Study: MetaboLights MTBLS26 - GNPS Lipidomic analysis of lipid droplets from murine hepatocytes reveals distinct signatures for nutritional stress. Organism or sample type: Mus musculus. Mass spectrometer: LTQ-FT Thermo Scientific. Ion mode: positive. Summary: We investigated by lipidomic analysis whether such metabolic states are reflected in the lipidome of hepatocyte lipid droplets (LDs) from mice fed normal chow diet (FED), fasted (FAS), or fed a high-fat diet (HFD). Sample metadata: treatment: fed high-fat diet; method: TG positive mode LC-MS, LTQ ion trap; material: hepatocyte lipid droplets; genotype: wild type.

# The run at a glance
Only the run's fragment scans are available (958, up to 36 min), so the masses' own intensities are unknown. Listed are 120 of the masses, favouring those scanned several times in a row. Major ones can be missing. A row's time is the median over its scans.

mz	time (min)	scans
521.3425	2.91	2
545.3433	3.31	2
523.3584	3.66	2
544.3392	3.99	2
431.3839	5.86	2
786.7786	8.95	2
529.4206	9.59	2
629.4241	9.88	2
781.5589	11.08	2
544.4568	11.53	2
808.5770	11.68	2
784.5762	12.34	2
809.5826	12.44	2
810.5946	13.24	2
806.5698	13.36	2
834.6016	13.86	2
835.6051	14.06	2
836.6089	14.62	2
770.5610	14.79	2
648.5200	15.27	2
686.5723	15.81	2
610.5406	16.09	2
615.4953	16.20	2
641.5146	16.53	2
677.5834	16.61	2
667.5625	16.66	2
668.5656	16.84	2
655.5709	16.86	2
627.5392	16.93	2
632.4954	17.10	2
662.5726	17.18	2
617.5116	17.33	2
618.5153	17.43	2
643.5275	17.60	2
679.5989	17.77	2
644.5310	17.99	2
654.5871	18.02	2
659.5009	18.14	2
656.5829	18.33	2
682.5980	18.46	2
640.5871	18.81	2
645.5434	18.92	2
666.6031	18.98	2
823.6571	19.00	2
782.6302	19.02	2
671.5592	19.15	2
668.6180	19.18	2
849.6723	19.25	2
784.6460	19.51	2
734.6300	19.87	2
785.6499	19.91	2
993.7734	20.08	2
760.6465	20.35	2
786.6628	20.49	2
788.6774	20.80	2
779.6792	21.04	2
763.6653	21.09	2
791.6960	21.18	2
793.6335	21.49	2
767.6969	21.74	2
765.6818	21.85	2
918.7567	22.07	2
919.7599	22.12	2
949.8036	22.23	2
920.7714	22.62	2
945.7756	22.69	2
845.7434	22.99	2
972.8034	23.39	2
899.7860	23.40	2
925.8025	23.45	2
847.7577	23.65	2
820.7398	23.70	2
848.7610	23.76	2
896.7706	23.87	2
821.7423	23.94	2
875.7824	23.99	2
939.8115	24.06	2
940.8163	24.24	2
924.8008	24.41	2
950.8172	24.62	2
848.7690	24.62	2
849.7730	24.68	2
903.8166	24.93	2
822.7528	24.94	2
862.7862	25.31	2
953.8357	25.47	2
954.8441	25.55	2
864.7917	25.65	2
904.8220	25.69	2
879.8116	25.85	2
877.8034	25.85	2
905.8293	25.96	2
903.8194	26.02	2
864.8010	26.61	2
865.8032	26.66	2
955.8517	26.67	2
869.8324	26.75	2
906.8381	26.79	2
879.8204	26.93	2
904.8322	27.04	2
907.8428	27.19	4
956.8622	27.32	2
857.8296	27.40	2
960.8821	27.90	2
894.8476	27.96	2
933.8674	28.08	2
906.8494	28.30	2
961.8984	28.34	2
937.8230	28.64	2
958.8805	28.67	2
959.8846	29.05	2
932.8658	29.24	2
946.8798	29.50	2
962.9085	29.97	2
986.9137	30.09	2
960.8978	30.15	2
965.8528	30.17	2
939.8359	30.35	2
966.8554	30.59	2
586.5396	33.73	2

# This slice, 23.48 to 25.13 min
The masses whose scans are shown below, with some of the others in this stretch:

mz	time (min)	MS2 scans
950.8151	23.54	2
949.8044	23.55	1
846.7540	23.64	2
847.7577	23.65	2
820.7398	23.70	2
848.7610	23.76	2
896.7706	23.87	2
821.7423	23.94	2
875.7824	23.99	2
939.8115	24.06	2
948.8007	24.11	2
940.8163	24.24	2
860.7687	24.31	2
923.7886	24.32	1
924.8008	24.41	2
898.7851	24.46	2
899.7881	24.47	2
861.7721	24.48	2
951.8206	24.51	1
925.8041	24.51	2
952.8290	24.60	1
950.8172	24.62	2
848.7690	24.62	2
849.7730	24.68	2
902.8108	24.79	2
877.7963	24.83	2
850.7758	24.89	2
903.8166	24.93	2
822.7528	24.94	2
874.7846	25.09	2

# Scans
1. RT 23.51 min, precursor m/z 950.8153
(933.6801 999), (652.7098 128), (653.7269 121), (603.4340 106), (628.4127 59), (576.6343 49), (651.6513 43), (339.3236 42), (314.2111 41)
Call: Tentative composition C61H108NO6+. Much of the strong signal is not assigned to this ion.

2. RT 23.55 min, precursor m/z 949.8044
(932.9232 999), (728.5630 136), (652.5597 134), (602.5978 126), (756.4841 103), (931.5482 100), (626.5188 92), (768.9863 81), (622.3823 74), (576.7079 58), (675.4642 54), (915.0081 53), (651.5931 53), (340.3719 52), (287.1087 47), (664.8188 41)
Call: Tentative composition C61H106NO6+. What was isolated is the M+1 isotope of that ion.

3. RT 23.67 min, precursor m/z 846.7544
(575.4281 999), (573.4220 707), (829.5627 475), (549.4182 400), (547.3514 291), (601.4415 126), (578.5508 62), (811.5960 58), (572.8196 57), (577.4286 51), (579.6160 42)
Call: Tentative composition C53H100NO6+. A better scan would help confirm this. Much of the strong signal is not assigned to this ion.

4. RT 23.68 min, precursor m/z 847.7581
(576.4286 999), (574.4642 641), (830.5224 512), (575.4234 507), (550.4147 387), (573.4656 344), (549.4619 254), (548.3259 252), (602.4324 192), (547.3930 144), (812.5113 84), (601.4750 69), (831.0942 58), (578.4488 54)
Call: Tentative composition C53H100NO6+. What was isolated is the M+1 isotope of that ion.

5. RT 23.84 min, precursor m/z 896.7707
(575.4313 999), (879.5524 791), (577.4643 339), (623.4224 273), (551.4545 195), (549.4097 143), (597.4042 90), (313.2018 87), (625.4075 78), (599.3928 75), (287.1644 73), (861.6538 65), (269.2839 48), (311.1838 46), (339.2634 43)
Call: Tentative composition C57H102NO6+.

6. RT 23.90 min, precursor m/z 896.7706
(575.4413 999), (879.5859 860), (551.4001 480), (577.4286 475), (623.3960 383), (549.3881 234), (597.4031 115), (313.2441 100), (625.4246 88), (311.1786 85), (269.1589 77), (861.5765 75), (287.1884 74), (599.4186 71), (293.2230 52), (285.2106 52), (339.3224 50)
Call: Tentative composition C57H102NO6+. Much of the strong signal is not assigned to this ion.

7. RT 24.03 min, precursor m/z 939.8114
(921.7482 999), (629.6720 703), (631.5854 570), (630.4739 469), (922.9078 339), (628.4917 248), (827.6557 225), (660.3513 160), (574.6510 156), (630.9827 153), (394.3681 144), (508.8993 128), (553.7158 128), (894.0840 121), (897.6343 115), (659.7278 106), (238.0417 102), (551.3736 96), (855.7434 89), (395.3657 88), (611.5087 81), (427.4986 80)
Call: Tentative composition C59H107N2O6+. This ion alone may not settle the call.

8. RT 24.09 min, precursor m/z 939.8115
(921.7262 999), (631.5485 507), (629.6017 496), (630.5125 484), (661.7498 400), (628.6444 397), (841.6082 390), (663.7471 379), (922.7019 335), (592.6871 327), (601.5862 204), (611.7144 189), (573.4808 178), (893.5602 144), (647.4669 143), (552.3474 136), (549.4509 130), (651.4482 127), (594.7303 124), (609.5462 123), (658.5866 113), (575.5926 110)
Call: Tentative composition C59H107N2O6+. This ion alone may not settle the call.
Assigned peaks:
663.7471 C45H95N2+
630.5125 C39H68NO5+
628.6444 C43H82NO+
609.5462 C38H73O5+
575.5926 C38H75N2O+
573.4808 C32H65N2O6+
549.4509 C34H61O5+

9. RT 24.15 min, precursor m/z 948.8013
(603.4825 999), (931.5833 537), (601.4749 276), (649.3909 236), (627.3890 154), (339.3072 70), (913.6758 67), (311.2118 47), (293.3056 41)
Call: Tentative composition C61H106NO6+.
Assigned peaks:
603.4825 C41H63O3+
339.3072 C25H39+

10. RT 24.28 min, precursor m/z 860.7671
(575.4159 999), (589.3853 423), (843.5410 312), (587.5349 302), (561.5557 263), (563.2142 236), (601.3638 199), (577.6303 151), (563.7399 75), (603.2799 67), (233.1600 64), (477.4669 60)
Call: Tentative composition C54H102NO6+. A better scan would help confirm this. Much of the strong signal is not assigned to this ion.

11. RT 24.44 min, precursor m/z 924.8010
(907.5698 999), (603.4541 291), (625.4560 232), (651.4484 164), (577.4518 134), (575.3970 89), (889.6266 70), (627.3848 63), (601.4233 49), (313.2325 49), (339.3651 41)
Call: Tentative composition C59H106NO6+. Much of the strong signal is not assigned to this ion.

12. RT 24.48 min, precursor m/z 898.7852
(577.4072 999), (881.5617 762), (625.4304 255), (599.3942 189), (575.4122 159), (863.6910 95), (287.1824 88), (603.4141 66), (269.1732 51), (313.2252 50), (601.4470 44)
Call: Tentative composition C57H104NO6+. A better scan would help confirm this. Much of the strong signal is not assigned to this ion.

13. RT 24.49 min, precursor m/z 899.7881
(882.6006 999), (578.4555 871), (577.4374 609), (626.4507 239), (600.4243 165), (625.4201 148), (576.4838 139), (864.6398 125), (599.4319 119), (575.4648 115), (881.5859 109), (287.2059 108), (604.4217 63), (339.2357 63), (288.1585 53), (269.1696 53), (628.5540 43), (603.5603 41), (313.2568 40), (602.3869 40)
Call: Tentative composition C57H104NO6+. What was isolated is the M+1 isotope of that ion.

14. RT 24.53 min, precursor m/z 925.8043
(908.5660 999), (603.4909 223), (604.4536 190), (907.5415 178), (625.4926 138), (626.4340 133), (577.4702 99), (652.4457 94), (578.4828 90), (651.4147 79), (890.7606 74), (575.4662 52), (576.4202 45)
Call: Tentative composition C59H106NO6+. What was isolated is the M+1 isotope of that ion.

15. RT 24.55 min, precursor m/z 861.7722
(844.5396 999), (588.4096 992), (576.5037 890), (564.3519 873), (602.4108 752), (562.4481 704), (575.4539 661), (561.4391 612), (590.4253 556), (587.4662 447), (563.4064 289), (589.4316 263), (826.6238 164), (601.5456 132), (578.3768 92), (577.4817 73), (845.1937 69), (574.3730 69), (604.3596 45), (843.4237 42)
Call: Tentative composition C54H102NO6+. What was isolated is the M+1 isotope of that ion.

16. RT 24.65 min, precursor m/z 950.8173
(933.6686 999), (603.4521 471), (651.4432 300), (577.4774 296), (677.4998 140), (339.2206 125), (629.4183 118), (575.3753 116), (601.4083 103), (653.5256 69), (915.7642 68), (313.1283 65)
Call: Tentative composition C61H108NO6+. Much of the strong signal is not assigned to this ion.

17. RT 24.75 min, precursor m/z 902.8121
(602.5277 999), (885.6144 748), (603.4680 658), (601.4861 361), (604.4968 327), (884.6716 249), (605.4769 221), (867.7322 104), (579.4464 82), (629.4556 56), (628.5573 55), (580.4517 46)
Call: Tentative composition C57H108NO6+. A better scan would help confirm this. Much of the strong signal is not assigned to this ion.

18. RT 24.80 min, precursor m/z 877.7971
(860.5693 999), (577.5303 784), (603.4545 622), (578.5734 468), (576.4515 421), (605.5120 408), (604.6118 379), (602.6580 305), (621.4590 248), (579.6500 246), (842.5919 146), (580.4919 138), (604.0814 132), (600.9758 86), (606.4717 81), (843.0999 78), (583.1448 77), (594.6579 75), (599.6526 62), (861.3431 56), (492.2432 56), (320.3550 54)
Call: Tentative composition C55H106NO6+. What was isolated is the M+1 isotope of that ion.

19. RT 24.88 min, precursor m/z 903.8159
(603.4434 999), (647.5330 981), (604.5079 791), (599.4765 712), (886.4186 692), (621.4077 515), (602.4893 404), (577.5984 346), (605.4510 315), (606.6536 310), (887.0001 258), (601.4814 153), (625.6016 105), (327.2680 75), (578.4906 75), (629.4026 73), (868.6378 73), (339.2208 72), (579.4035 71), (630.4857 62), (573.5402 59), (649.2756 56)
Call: Tentative composition C57H108NO6+. What was isolated is the M+1 isotope of that ion.

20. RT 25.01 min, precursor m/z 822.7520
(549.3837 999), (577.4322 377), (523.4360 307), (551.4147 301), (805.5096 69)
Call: Tentative composition C51H100NO6+. A better scan would help confirm this. Much of the strong signal is not assigned to this ion.

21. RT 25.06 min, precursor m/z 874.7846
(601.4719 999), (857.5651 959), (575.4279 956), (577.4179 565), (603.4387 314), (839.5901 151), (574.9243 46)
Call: Tentative composition C55H104NO6+. Much of the strong signal is not assigned to this ion.

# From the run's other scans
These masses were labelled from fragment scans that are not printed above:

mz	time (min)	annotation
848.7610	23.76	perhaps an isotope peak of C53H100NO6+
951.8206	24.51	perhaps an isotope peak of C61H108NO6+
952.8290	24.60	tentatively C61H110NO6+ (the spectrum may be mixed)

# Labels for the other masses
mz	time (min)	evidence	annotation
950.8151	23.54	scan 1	tentatively C61H108NO6+ (the spectrum may be mixed)
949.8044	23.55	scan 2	perhaps an isotope peak of C61H106NO6+
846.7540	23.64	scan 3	tentatively C53H100NO6+ (the spectrum may be mixed)
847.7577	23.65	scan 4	perhaps an isotope peak of C53H100NO6+
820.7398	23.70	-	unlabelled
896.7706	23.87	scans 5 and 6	tentatively C57H102NO6+
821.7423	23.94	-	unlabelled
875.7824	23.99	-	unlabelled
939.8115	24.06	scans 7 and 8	tentatively C59H107N2O6+
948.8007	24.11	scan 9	tentatively C61H106NO6+
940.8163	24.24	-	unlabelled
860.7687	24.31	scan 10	tentatively C54H102NO6+ (the spectrum may be mixed)
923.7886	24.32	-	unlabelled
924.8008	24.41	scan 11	tentatively C59H106NO6+ (the spectrum may be mixed)
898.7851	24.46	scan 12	tentatively C57H104NO6+ (the spectrum may be mixed)
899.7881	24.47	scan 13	perhaps an isotope peak of C57H104NO6+
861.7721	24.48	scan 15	perhaps an isotope peak of C54H102NO6+
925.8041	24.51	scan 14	perhaps an isotope peak of C59H106NO6+
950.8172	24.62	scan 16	tentatively C61H108NO6+ (the spectrum may be mixed)
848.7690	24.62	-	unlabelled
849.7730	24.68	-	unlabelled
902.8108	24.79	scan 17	tentatively C57H108NO6+ (the spectrum may be mixed)
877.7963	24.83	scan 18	perhaps an isotope peak of C55H106NO6+
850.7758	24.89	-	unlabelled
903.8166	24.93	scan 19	perhaps an isotope peak of C57H108NO6+
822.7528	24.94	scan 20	tentatively C51H100NO6+ (the spectrum may be mixed)
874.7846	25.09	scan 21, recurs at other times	tentatively C55H104NO6+ (the spectrum may be mixed) (perhaps background, or a peak's tail)